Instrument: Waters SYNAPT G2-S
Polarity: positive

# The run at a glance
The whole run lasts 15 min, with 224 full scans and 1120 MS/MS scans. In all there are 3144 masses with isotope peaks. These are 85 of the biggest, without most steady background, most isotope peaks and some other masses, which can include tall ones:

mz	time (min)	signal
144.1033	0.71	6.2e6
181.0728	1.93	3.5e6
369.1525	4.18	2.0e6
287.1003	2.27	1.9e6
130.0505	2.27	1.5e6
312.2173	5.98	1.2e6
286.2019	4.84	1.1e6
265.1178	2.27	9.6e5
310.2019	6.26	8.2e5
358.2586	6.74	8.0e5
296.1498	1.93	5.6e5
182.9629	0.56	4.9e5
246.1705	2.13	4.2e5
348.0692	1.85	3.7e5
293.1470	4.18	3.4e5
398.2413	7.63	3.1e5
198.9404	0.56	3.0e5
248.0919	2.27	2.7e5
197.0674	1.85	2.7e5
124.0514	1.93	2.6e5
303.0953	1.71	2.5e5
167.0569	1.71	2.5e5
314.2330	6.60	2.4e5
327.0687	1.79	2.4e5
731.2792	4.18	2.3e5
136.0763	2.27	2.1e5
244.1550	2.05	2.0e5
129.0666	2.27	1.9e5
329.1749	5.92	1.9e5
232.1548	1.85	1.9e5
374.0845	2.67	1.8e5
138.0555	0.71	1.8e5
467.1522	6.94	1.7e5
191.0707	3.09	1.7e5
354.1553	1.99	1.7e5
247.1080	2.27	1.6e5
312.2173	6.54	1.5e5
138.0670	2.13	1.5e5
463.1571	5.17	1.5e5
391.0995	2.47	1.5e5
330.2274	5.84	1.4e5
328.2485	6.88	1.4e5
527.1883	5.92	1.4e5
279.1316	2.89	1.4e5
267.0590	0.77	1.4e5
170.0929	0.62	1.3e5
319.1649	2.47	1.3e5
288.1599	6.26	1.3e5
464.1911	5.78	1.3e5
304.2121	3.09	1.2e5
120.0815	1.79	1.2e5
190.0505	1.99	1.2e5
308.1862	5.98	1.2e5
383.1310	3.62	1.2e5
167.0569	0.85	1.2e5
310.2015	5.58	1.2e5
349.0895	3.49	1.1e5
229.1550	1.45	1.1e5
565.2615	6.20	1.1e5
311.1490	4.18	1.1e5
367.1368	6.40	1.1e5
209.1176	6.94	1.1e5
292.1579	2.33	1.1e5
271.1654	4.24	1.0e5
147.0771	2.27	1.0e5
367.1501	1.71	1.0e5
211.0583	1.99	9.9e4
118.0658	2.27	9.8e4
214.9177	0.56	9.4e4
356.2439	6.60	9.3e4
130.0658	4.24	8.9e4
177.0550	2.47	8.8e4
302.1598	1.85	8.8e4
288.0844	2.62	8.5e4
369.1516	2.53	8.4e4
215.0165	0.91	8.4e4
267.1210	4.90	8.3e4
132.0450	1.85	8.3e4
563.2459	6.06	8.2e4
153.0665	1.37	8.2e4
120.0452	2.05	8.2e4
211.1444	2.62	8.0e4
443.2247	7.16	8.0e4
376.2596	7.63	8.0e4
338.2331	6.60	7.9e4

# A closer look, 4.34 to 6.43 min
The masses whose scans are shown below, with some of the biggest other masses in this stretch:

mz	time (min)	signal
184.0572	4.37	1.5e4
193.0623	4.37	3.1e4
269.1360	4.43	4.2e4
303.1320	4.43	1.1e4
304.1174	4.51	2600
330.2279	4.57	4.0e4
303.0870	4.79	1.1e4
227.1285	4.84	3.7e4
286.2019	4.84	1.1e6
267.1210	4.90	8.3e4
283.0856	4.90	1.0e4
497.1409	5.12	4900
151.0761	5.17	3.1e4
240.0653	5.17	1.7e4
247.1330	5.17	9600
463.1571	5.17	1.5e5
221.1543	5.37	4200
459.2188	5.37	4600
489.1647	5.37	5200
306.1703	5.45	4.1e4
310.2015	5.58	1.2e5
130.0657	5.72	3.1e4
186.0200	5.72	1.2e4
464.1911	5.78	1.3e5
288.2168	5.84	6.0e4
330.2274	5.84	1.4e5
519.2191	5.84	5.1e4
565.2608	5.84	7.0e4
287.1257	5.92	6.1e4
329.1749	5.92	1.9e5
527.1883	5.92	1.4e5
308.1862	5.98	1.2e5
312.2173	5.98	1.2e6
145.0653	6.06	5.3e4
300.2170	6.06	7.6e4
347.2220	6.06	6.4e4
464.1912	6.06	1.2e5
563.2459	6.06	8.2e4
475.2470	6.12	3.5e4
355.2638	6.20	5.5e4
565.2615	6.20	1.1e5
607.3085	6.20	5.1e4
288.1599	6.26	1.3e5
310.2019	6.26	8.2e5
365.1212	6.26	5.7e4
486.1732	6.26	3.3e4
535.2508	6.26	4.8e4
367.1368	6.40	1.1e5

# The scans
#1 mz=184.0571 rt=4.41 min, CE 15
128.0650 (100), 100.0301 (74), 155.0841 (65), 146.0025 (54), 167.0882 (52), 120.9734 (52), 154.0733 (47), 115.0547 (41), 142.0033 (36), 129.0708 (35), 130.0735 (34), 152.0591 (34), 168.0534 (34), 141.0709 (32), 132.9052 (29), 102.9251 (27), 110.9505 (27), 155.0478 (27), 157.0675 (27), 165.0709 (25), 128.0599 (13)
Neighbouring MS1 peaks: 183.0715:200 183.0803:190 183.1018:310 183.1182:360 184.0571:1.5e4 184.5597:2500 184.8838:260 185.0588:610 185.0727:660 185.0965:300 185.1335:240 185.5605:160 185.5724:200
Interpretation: No annotation.

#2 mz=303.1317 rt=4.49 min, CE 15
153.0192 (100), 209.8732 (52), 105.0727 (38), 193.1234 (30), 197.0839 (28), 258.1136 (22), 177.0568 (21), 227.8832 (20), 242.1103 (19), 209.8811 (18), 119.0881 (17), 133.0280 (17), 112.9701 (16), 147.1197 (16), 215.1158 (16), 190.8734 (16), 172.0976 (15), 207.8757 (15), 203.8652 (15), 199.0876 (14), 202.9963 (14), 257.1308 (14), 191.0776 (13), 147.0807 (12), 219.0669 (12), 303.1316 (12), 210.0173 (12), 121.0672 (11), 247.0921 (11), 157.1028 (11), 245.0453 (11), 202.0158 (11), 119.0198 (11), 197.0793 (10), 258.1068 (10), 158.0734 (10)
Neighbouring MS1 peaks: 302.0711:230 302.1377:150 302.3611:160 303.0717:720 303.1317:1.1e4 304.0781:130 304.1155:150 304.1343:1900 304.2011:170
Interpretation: Best ion formula, uncertain: C14H20N2NaO4+. This ion alone may not settle the call. Much of the strong signal is not assigned to this ion.

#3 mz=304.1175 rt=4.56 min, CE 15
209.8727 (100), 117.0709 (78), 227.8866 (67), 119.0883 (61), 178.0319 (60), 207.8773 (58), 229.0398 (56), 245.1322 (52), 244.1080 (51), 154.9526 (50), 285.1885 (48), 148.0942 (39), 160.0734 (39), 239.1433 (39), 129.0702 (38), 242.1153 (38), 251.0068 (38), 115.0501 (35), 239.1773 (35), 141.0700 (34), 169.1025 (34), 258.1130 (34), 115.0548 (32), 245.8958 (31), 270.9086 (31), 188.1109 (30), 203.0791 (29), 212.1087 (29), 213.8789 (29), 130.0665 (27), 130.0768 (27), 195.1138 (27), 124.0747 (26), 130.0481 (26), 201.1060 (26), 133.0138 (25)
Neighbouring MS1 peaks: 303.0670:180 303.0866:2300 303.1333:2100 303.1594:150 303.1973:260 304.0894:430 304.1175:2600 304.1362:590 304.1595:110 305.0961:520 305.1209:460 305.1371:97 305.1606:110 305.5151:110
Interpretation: Mass differences fit CH2O2 to 258.1130. Low-mass fragments fit 141.0700 C11H9+, 130.0665 C9H8N+, 129.0702 C10H9+, 117.0709 C9H9+, 115.0548 C9H7+. Commonly read as 130.0665 (indole methylene), though other structures fit.

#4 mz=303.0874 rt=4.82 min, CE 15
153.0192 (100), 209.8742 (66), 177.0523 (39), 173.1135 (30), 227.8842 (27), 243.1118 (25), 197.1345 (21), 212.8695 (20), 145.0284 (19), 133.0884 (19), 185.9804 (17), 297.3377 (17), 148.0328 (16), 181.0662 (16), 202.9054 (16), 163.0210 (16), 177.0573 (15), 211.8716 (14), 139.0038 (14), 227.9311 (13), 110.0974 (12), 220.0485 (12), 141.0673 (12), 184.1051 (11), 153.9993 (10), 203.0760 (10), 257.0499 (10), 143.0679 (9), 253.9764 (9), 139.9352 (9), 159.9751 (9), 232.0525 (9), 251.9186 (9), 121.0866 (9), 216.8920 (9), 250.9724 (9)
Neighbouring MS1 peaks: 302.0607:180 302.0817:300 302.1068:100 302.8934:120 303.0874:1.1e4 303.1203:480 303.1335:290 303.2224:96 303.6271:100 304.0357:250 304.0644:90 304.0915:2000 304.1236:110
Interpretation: Best ion formula, uncertain: C16H15O6+. Much of the strong signal is not assigned to this ion.

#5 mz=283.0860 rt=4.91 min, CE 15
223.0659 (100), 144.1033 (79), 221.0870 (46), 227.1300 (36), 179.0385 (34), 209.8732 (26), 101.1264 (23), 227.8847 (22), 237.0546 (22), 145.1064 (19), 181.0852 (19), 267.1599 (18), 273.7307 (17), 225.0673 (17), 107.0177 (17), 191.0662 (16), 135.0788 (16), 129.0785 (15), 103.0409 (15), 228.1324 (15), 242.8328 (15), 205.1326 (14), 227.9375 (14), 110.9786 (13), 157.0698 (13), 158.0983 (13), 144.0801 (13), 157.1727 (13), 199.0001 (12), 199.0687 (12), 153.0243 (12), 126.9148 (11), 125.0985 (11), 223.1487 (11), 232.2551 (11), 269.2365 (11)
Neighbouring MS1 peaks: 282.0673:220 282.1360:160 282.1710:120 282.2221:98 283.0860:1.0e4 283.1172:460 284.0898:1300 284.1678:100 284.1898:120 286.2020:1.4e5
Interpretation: Mass differences fit C2H4O2 to 223.0659. Low-mass fragments fit 144.1033 C7H14NO2+. Tentative formulas, best first: C11H15N4O3S+ 0.16.

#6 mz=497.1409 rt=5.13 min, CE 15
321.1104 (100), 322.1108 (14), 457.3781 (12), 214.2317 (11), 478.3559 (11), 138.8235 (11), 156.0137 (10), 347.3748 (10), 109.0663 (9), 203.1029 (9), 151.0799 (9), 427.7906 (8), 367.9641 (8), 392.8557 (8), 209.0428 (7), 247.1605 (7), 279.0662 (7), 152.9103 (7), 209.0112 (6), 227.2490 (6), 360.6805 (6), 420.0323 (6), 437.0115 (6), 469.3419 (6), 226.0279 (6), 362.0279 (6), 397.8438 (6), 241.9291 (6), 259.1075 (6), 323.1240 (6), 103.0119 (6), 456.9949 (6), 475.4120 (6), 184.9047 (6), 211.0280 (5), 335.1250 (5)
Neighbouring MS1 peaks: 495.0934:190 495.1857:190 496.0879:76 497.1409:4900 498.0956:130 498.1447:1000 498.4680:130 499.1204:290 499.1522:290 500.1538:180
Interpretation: Mass differences fit C6H8O6 to 321.1104. Low-mass fragments fit 109.0663 C7H9O+.

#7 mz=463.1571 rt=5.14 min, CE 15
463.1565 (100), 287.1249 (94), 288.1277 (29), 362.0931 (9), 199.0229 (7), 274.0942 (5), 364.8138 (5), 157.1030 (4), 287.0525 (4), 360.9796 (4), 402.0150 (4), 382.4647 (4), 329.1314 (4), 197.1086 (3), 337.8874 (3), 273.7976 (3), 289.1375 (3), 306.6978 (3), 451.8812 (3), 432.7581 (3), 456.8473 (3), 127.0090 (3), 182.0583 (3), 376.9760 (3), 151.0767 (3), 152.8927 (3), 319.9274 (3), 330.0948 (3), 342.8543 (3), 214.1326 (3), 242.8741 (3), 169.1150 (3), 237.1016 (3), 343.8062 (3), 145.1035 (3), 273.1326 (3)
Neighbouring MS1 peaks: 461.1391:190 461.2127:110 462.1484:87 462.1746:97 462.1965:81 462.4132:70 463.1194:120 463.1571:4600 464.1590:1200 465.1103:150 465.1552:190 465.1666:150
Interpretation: Best ion formula, uncertain: C21H28NaO10+. Confidence 0.59.
Peak formulas, by exact mass:
287.0525 C13H12NaO6+
287.1249 C15H20NaO4+
463.1565 C21H28NaO10+ precursor

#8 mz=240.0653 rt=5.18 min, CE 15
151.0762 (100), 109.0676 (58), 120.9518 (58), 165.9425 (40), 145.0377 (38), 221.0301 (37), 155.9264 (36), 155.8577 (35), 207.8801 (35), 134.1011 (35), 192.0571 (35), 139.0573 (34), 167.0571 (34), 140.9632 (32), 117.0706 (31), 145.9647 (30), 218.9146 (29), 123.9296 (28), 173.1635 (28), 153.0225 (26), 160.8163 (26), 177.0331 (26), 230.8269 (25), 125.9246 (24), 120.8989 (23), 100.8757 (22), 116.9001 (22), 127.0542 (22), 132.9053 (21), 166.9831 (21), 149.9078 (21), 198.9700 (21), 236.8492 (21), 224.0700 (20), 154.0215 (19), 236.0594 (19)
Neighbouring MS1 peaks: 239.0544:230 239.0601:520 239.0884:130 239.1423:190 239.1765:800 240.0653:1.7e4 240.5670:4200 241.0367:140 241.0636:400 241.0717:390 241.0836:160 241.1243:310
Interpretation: Low-mass fragments fit 127.0542 C10H7+, 117.0706 C9H9+.

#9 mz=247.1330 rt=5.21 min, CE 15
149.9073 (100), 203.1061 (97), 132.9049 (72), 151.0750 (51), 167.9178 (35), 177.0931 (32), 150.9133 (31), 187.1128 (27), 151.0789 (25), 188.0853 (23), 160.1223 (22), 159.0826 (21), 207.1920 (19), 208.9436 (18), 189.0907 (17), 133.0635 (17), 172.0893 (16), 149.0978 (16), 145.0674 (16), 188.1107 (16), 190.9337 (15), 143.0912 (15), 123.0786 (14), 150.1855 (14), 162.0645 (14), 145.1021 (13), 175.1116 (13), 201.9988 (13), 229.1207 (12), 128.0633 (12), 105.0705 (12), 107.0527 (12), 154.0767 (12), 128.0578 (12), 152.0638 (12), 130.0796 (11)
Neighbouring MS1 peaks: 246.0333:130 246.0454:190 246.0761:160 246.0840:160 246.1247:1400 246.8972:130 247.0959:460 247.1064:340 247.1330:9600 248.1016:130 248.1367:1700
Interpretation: Best ion formula, uncertain: C15H19O3+. Much of the strong signal is not assigned to this ion.

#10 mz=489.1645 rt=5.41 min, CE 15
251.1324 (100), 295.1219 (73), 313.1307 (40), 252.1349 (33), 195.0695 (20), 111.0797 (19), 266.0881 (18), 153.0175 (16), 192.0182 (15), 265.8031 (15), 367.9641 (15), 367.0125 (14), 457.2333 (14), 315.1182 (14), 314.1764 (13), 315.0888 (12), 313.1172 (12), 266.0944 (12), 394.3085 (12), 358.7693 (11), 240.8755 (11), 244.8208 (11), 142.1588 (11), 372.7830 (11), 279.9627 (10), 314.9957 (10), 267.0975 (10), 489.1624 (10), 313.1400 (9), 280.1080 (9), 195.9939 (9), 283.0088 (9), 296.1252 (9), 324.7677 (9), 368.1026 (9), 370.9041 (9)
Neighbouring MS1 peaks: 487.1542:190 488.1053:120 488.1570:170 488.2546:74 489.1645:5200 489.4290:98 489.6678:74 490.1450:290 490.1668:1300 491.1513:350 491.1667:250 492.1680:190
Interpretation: Mass differences fit C6H8O6 to 313.1307. Low-mass fragments fit 142.1588 C9H20N+.

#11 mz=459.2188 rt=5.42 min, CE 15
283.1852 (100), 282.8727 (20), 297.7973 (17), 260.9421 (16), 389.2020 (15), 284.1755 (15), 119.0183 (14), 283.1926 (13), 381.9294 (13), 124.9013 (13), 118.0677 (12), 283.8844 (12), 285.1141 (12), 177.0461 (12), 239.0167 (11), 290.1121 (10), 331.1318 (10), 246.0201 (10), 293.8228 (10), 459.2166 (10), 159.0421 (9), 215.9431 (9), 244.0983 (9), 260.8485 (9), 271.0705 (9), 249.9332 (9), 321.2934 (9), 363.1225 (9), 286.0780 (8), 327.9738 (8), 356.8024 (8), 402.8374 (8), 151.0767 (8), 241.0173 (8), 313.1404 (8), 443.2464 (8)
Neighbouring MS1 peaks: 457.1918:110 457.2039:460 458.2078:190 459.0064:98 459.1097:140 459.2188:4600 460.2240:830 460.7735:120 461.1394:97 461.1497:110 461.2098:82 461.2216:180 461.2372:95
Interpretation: Ion formula C20H36NaO10+; adduct and structure open. A better scan would help confirm this.

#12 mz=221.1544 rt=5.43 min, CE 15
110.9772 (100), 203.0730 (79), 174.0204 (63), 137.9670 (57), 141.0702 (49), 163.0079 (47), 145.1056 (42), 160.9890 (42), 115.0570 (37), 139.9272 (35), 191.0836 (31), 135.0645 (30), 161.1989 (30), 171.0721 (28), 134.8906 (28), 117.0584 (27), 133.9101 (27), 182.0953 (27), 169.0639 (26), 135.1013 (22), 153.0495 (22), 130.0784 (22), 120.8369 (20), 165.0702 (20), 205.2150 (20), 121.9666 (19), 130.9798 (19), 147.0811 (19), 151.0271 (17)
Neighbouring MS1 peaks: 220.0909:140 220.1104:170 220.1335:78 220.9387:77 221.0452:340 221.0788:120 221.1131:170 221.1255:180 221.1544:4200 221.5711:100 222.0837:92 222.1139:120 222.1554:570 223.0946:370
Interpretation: Best ion formula, uncertain: C14H21O2+. A better scan would help confirm this. Much of the strong signal is not assigned to this ion.

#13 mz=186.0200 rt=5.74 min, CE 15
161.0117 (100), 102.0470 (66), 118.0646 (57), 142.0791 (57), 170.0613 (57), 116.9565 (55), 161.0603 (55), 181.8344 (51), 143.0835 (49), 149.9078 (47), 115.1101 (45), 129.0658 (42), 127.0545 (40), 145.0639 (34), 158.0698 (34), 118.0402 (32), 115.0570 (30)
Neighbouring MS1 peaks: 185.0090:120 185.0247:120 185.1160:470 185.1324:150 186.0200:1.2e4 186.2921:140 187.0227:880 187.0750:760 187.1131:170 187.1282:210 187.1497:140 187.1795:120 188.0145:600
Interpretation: Best ion formula, uncertain: C10H4NO3+. May be an in-source fragment. Much of the strong signal is not assigned to this ion.

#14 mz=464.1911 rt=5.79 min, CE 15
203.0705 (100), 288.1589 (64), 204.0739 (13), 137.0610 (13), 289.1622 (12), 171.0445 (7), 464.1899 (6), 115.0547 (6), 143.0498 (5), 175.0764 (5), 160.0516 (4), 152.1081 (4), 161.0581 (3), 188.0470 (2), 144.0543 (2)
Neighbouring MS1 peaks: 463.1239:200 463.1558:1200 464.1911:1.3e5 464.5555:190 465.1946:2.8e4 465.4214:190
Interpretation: Ion C23H30NO9+, likely [M+H]+ of C23H29NO9; structure open. Confidence 0.96. Likely class: Organooxygen compounds.
Chance of each structure for C23H29NO9 [M+H]+:
COc1cc(C=CC=CC(=O)N2CCCCC2)ccc1OC1OC(C(=O)O)C(O)C(O)C1O (in silico) 0.21
COc1ccc(C=CC=CC(=O)N2CCCCC2)cc1OC1OC(C(=O)O)C(O)C(O)C1O (in silico) 0.03
other 0.76
Peak formulas, by exact mass:
115.0547 C9H7+
137.0610 C8H9O2+
143.0498 C10H7O+
171.0445 C11H7O2+
175.0764 C11H11O2+
203.0705 C12H11O3+
288.1589 C17H22NO3+
464.1899 C23H30NO9+ precursor

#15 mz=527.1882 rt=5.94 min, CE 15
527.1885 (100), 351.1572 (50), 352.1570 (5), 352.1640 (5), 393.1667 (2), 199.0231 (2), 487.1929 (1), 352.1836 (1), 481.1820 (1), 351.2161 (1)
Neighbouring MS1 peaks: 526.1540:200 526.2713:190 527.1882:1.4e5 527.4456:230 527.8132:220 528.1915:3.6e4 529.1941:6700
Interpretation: Best ion formula, uncertain: C26H32NaO10+. A better scan would help confirm this. Confidence 0.76.
Peak formulas, by exact mass:
351.1572 C20H24NaO4+
527.1885 C26H32NaO10+ precursor

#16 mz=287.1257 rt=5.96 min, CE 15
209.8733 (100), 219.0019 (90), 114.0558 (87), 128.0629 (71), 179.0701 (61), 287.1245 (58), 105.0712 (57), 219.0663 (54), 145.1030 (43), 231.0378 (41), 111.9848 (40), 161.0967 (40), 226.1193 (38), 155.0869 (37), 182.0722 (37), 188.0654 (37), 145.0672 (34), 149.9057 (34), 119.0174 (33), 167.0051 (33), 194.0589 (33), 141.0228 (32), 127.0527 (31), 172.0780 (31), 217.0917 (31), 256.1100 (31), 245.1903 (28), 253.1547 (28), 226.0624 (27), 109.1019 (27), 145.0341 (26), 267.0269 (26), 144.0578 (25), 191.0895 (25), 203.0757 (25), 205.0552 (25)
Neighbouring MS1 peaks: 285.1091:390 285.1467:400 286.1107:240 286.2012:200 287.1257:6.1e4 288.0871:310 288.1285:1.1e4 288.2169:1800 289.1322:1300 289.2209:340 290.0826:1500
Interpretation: Best ion formula, uncertain: C15H20NaO4+. A better scan would help confirm this. Much of the strong signal is not assigned to this ion.

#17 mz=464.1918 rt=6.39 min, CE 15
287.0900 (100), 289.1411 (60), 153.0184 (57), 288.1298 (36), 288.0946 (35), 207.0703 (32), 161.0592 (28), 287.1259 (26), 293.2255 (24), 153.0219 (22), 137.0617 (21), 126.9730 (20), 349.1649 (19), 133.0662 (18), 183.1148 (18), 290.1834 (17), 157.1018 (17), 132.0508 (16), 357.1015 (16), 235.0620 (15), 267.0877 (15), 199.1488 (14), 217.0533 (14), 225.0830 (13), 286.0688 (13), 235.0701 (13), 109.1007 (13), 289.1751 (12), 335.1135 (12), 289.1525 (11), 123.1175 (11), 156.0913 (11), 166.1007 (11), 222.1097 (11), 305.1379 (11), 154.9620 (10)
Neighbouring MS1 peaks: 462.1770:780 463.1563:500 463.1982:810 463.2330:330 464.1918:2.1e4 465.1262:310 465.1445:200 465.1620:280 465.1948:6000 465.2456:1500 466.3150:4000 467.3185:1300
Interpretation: Ion C23H30NO9+, likely [M+H]+ of C23H29NO9; structure open. Confidence 0.89. Likely class: Organooxygen compounds. A better scan would help confirm this.
Chance of each structure for C23H29NO9 [M+H]+:
COc1cc(C=CC=CC(=O)N2CCCCC2)ccc1OC1OC(C(=O)O)C(O)C(O)C1O (in silico) 0.18
other 0.82
Peak formulas, by exact mass:
109.1007 C8H13+
123.1175 C9H15+
133.0662 C9H9O+
153.0184 C7H5O4+
157.1018 C12H13+
161.0592 C10H9O2+
199.1488 C15H19+
235.0620 C12H11O5+
267.0877 C13H15O6+
287.0900 C16H15O5+
287.1259 C17H19O4+
288.1298 C9H22NO9+
289.1411 C17H21O4+
305.1379 C17H21O5+
335.1135 C17H19O7+
349.1649 C19H25O6+

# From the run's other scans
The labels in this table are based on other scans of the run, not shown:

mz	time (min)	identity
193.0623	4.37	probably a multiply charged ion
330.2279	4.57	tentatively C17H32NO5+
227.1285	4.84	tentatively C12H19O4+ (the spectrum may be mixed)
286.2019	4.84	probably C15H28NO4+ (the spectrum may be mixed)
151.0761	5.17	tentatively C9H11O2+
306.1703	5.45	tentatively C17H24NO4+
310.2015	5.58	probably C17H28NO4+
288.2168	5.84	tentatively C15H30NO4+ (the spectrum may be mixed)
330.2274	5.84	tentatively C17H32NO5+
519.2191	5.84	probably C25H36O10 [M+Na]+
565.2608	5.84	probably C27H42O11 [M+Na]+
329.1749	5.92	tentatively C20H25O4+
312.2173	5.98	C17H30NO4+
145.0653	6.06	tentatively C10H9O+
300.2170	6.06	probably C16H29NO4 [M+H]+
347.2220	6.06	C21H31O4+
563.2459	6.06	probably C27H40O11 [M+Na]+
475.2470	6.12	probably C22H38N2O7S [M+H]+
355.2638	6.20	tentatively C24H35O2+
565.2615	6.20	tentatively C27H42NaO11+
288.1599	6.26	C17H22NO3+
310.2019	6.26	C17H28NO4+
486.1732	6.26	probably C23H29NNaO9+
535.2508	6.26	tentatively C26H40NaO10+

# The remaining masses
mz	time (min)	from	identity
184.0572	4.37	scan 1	not assigned
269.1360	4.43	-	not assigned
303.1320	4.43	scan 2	tentatively C14H20N2NaO4+ (the spectrum may be mixed)
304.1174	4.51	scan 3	not assigned
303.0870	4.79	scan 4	tentatively C16H15O6+ (the spectrum may be mixed)
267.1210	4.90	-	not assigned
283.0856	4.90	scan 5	not assigned
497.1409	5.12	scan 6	not assigned
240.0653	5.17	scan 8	not assigned
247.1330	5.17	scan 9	tentatively C15H19O3+ (the spectrum may be mixed)
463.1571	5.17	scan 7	tentatively C21H28NaO10+
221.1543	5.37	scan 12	tentatively C14H21O2+ (the spectrum may be mixed)
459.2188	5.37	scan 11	probably C20H36NaO10+
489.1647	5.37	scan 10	not assigned
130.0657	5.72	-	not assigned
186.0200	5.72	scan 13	tentatively C10H4NO3+ (the spectrum may be mixed)
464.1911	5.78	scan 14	probably C23H29NO9 [M+H]+
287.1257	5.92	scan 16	tentatively C15H20NaO4+ (the spectrum may be mixed)
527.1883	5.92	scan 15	tentatively C26H32NaO10+
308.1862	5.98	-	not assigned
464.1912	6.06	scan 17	probably C23H29NO9 [M+H]+
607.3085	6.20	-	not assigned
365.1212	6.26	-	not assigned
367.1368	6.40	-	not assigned